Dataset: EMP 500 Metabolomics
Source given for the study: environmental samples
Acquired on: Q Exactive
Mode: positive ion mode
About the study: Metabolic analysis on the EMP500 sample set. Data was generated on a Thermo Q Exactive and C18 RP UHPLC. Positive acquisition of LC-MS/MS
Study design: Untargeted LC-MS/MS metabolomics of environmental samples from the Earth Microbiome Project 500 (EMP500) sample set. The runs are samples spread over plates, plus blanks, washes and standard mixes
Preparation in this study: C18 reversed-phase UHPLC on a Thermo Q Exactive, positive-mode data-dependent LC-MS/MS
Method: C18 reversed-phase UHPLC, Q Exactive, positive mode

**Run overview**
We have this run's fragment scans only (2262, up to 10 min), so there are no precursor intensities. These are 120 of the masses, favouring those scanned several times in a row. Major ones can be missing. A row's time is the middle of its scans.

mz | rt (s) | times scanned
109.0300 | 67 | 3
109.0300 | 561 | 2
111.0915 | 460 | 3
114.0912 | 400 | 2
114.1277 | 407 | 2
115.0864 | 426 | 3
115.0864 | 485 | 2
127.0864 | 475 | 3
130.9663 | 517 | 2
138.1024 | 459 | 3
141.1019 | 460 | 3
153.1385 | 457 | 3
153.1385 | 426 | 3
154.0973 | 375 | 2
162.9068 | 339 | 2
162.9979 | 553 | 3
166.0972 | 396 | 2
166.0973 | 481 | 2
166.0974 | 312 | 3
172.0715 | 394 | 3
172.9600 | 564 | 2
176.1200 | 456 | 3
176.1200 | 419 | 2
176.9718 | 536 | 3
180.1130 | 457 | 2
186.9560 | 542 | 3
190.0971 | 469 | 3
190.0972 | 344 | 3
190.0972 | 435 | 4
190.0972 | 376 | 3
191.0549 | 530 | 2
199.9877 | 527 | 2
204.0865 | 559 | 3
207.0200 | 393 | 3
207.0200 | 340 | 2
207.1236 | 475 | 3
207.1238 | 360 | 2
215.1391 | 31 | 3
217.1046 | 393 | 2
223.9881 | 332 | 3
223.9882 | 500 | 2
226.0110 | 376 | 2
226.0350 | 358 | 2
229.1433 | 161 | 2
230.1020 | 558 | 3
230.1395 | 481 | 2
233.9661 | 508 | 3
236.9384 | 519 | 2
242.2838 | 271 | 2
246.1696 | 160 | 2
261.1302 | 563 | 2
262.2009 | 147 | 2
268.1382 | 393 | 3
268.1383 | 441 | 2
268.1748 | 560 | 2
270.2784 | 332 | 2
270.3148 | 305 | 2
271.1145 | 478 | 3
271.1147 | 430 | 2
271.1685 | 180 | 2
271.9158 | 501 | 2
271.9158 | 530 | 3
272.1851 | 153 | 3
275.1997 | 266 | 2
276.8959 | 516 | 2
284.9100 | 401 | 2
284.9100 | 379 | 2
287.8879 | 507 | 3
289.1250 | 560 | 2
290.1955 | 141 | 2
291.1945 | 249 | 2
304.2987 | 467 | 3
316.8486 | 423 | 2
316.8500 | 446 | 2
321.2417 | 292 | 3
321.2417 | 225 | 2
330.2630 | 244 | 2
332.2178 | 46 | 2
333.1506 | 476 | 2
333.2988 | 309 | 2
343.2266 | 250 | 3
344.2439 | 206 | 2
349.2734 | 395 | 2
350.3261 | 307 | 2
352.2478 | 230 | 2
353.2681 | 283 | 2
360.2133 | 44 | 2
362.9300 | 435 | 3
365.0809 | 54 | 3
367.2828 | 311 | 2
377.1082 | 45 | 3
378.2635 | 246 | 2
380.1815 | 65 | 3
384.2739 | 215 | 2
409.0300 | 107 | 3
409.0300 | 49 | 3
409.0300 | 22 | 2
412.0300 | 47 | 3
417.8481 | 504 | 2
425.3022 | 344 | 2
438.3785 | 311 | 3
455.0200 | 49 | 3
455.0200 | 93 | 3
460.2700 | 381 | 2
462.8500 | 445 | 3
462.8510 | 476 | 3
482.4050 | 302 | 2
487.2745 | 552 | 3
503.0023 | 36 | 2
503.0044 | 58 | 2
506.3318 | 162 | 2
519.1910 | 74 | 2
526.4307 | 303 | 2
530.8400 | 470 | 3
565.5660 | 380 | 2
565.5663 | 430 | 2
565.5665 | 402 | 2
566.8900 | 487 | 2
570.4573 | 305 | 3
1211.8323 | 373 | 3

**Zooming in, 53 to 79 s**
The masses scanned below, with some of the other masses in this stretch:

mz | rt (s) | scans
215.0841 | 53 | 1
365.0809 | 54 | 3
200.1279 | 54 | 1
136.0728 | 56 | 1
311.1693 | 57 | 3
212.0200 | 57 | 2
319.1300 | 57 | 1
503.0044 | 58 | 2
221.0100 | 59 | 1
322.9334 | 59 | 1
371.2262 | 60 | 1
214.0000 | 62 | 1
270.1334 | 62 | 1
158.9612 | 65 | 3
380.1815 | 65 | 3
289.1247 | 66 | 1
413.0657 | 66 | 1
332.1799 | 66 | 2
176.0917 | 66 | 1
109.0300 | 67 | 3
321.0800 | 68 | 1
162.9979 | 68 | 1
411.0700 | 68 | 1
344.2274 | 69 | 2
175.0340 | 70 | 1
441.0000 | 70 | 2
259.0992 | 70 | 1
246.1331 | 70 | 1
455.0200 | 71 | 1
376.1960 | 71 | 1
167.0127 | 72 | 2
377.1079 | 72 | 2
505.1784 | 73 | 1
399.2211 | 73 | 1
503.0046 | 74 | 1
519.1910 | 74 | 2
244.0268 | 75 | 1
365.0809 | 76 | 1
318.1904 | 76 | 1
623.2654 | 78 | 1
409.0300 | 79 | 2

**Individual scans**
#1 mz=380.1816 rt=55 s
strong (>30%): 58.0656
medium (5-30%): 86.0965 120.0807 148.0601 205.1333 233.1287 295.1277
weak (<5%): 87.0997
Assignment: Likely formula C18H25N3O6 ([M+H]+, ion C18H26N3O6+).
Peak formulas, by exact mass: m/z 295.1277 C14H19N2O5+ (loss of C4H7NO) | m/z 233.1287 C13H17N2O2+ | m/z 205.1333 C12H17N2O+ | m/z 148.0601 C5H10NO4+ | m/z 120.0807 C8H10N+ | m/z 86.0965 C5H12N+ | m/z 58.0656 C3H8N+

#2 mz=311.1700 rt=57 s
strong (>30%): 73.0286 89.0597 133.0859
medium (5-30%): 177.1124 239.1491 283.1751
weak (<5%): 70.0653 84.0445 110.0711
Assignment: Likely formula C13H26O8 ([M+H]+, ion C13H27O8+). Likely class: Carboxylic acids and derivatives.
Peak formulas, by exact mass: m/z 283.1751 C12H27O7+ (loss of CO) | m/z 239.1491 C10H23O6+ (loss of C3H4O2) | m/z 177.1124 C8H17O4+ | m/z 133.0859 C6H13O3+ | m/z 89.0597 C4H9O2+ | m/z 73.0286 C3H5O2+
Candidates for C13H26O8 [M+H]+, with the chance of each: 0.58 O=COCCOCCOCCOCCOCCOCCO | 0.03 O=C(O)CCOCCOCCOCCOCCOCCO | 0.39 not listed

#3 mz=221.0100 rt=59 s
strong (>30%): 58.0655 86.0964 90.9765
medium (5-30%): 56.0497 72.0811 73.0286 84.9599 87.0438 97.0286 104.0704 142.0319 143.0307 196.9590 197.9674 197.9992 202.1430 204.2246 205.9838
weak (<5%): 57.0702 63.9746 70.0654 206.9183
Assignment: By mass alone: 97.0286 C5H5O2+, 87.0438 C4H7O2+, 73.0286 C3H5O2+. No formula scored well. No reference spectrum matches.

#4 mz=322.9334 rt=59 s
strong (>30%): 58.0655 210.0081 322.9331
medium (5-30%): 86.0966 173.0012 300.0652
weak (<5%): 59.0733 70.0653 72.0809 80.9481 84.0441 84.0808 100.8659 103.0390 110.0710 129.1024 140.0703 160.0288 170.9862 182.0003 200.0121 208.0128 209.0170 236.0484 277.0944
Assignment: By mass alone: 86.0966 C5H12N+, 70.0653 C4H8N+, 58.0655 C3H8N+. No formula scored well. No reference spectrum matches.

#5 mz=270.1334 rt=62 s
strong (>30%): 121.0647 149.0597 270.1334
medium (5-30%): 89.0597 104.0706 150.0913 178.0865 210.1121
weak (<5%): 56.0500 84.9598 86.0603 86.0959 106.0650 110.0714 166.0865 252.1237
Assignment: Likely formula C13H19NO5 ([M+H]+, ion C13H20NO5+). Likely class: Carboxylic acids and derivatives.
Peak formulas, by exact mass: m/z 270.1334 C13H20NO5+ (precursor) | m/z 252.1237 C13H18NO4+ (loss of H2O) | m/z 210.1121 C11H16NO3+ (loss of C2H4O2) | m/z 178.0865 C10H12NO2+ (loss of C3H8O3) | m/z 166.0865 C9H12NO2+ | m/z 150.0913 C9H12NO+ | m/z 149.0597 C9H9O2+ | m/z 121.0647 C8H9O+ | m/z 104.0706 C4H10NO2+ | m/z 89.0597 C4H9O2+ | m/z 56.0500 C3H6N+
Candidates for C13H19NO5 [M+H]+, with the chance of each: 0.14 COC(=O)C(NCC(O)C(O)CO)c1ccccc1 (in silico) | 0.04 O=C(O)C(Cc1ccccc1)NCC(O)C(O)CO | 0.82 not listed

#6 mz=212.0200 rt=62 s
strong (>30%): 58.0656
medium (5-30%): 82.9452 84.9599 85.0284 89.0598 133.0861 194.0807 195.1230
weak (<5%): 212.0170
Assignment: By mass alone: 85.0284 C4H5O2+. No formula scored well. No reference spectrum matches.

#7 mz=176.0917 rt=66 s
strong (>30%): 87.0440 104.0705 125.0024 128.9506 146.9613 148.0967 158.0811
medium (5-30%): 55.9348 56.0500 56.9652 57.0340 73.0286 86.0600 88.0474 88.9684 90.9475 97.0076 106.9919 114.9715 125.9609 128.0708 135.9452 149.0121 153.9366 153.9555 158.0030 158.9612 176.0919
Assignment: Best ion formula, uncertain: C7H14NO4+. Some main peaks are unassigned, so the spectrum may be mixed.

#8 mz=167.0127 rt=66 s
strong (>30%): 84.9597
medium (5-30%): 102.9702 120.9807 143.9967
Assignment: Reads as inorganic or metal-containing ion.

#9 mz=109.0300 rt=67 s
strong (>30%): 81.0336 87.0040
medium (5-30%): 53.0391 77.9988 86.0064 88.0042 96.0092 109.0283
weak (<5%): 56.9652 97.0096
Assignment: Likely formula C6H4O2 ([M+H]+, ion C6H5O2+). Some main peaks are unassigned, so the spectrum may be mixed.

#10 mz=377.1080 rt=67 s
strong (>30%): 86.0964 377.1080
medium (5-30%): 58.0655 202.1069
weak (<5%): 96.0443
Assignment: By mass alone: 86.0964 C5H12N+, 58.0655 C3H8N+. Candidate ion formulas, none certain: C16H17N4O7+ 0.65. The first would be C16H16N4O7 as [M+H]+. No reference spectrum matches.

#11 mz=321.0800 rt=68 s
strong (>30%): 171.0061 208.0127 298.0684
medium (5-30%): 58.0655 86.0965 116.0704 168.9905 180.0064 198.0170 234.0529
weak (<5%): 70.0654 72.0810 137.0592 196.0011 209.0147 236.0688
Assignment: By mass alone: 116.0704 C5H10NO2+, 86.0965 C5H12N+, 58.0655 C3H8N+. No formula scored well. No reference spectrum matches.

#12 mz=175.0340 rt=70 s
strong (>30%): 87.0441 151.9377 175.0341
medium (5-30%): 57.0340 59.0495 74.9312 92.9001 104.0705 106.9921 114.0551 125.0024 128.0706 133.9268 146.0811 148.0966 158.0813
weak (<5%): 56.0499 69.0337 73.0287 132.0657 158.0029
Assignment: Reads as inorganic or metal-containing ion. This scan alone may not settle the call.

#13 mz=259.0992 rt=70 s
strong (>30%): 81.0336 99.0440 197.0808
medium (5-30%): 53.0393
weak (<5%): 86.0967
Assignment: Best ion formula, uncertain: C12H19O4S+. Another ion of the same compound would help confirm this.
Peak formulas, by exact mass: m/z 197.0808 C10H13O4+ (loss of C2H6S) | m/z 99.0440 C5H7O2+ | m/z 81.0336 C5H5O+ | m/z 53.0393 C4H5+

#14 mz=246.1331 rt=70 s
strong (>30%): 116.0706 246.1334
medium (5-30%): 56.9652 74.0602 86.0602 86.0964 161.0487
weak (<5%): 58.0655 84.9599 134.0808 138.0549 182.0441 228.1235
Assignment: Ion formula C11H20NO5+; adduct and structure open. Another ion of the same compound would help confirm this.
Peak formulas, by exact mass: m/z 246.1334 C11H20NO5+ (precursor) | m/z 228.1235 C11H18NO4+ (loss of H2O) | m/z 116.0706 C5H10NO2+ | m/z 86.0964 C5H12N+ | m/z 86.0602 C4H8NO+ | m/z 74.0602 C3H8NO+ | m/z 58.0655 C3H8N+

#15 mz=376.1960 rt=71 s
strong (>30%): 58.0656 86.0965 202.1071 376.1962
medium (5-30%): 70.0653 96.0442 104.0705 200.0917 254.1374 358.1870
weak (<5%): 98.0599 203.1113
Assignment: Best ion formula, uncertain: C17H30NO8+.
Peak formulas, by exact mass: m/z 376.1962 C17H30NO8+ (precursor) | m/z 358.1870 C17H28NO7+ (loss of H2O) | m/z 254.1374 C13H20NO4+ | m/z 202.1071 C9H16NO4+ | m/z 200.0917 C9H14NO4+ | m/z 104.0705 C4H10NO2+ | m/z 98.0599 C5H8NO+ | m/z 96.0442 C5H6NO+ | m/z 86.0965 C5H12N+ | m/z 70.0653 C4H8N+ | m/z 58.0656 C3H8N+

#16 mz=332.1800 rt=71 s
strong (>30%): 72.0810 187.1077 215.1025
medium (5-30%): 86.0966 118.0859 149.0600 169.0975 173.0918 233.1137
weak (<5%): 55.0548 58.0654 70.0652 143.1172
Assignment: Tentatively Val-Asp-Val, CC(C)C(N)C(=O)NC(CC(=O)O)C(=O)NC(C(=O)O)C(C)C or a related isomer (C14H25N3O6, [M+H]+).
Peak formulas, by exact mass: m/z 233.1137 C9H17N2O5+ (loss of C5H9NO) | m/z 215.1025 C9H15N2O4+ | m/z 187.1077 C8H15N2O3+ | m/z 173.0918 C7H13N2O3+ | m/z 169.0975 C8H13N2O2+ | m/z 149.0600 C9H9O2+ | m/z 118.0859 C5H12NO2+ | m/z 86.0966 C5H12N+ | m/z 72.0810 C4H10N+

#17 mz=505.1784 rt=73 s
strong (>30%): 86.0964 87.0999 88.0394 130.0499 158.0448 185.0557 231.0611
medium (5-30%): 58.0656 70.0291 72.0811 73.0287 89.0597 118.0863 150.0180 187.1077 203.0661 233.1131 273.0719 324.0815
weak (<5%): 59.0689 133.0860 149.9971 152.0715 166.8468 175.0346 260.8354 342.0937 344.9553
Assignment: By mass alone: 130.0499 C5H8NO3+, 118.0863 C5H12NO2+, 89.0597 C4H9O2+, 88.0394 C3H6NO2+, 86.0964 C5H12N+, 73.0287 C3H5O2+, 72.0811 C4H10N+, 70.0291 C3H4NO+, 58.0656 C3H8N+. Candidate ion formulas, none certain: C22H30N2NaO10+ 0.13. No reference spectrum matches.

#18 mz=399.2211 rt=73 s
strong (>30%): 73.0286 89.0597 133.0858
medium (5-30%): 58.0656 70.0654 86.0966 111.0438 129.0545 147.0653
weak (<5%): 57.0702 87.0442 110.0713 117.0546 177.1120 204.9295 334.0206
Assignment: Likely formula C17H34O10 ([M+H]+, ion C17H35O10+).
Peak formulas, by exact mass: m/z 177.1120 C8H17O4+ | m/z 147.0653 C6H11O4+ | m/z 133.0858 C6H13O3+ | m/z 129.0545 C6H9O3+ | m/z 117.0546 C5H9O3+ | m/z 111.0438 C6H7O2+ | m/z 89.0597 C4H9O2+ | m/z 87.0442 C4H7O2+ | m/z 73.0286 C3H5O2+ | m/z 57.0702 C4H9+
Candidates for C17H34O10 [M+H]+, with the chance of each: 0.17 O=COCCOCCOCCOCCOCCOCCOCCOCCO (in silico) | 0.15 O=C(O)CCOCCOCCOCCOCCOCCOCCOCCO | 0.68 not listed

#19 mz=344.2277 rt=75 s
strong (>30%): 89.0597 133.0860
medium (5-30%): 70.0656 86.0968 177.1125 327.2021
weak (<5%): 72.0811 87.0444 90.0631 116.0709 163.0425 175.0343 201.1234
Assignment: heptaethylene glycol, OCCOCCOCCOCCOCCOCCOCCO; C14H30O8, [M+NH4]+. No standard was run. Likely class: Organooxygen compounds.
Peak formulas, by exact mass: m/z 327.2021 C14H31O8+ (loss of NH3) | m/z 177.1125 C8H17O4+ (piece *CCOCCOCCOCCO) | m/z 133.0860 C6H13O3+ (piece *CCOCCOCCO) | m/z 89.0597 C4H9O2+ (piece *CCOCCO)
Candidates for C14H30O8 [M+NH4]+, with the chance of each: 0.93 heptaethylene glycol, OCCOCCOCCOCCOCCOCCOCCO | 0.07 not listed

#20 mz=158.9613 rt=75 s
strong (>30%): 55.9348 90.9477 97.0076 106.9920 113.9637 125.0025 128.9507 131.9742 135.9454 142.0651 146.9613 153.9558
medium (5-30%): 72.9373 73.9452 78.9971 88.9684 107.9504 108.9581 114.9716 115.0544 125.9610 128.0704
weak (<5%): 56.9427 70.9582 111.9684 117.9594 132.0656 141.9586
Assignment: Reads as salt cluster ion.

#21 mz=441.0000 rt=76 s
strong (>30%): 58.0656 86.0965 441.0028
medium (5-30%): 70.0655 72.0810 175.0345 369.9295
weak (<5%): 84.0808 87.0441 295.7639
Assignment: By mass alone: 86.0965 C5H12N+, 72.0810 C4H10N+, 70.0655 C4H8N+, 58.0656 C3H8N+. No formula scored well. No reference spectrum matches.

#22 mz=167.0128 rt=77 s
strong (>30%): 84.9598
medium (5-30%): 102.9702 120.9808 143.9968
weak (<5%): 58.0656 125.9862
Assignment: Reads as inorganic or metal-containing ion.

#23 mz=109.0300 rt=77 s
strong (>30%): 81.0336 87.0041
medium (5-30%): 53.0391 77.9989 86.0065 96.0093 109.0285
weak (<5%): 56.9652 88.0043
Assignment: Likely formula C6H4O2 ([M+H]+, ion C6H5O2+). Some main peaks are unassigned, so the spectrum may be mixed.

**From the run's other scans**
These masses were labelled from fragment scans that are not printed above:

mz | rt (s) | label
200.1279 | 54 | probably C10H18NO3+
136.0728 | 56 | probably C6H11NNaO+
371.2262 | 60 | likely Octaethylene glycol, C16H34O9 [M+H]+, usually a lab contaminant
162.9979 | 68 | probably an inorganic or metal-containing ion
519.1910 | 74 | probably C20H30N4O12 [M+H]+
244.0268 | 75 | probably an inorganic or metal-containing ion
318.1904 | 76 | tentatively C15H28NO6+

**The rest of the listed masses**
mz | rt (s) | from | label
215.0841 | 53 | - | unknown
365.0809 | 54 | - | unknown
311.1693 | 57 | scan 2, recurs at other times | probably C13H26O8 [M+H]+ (perhaps background, or a peak's tail)
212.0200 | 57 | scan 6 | unknown
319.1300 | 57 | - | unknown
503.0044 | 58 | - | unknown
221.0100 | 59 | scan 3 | unknown
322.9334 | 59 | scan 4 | unknown
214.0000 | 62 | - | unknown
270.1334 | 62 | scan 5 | probably C13H19NO5 [M+H]+
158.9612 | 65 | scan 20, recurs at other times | probably a salt cluster ion (perhaps background, or a peak's tail)
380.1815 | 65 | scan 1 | probably C18H25N3O6 [M+H]+
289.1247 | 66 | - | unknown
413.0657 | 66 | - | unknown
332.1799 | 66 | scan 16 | tentatively Val-Asp-Val or an isomer, C14H25N3O6 [M+H]+
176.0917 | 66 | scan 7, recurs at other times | tentatively C7H14NO4+ (the spectrum may be mixed) (perhaps background, or a peak's tail)
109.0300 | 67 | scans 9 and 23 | probably C6H4O2 [M+H]+ (the spectrum may be mixed)
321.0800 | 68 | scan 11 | unknown
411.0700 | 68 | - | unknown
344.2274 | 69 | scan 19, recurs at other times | heptaethylene glycol, C14H30O8 [M+NH4]+, usually a lab contaminant (perhaps background, or a peak's tail)
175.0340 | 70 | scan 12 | probably an inorganic or metal-containing ion
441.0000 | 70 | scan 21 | unknown
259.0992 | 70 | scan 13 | tentatively C12H19O4S+
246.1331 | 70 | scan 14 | probably C11H20NO5+
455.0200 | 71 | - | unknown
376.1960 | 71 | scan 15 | tentatively C17H30NO8+
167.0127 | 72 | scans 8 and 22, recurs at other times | probably an inorganic or metal-containing ion (perhaps background, or a peak's tail)
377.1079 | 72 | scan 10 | unknown
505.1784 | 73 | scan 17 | unknown
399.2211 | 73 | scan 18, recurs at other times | probably C17H34O10 [M+H]+ (perhaps background, or a peak's tail)
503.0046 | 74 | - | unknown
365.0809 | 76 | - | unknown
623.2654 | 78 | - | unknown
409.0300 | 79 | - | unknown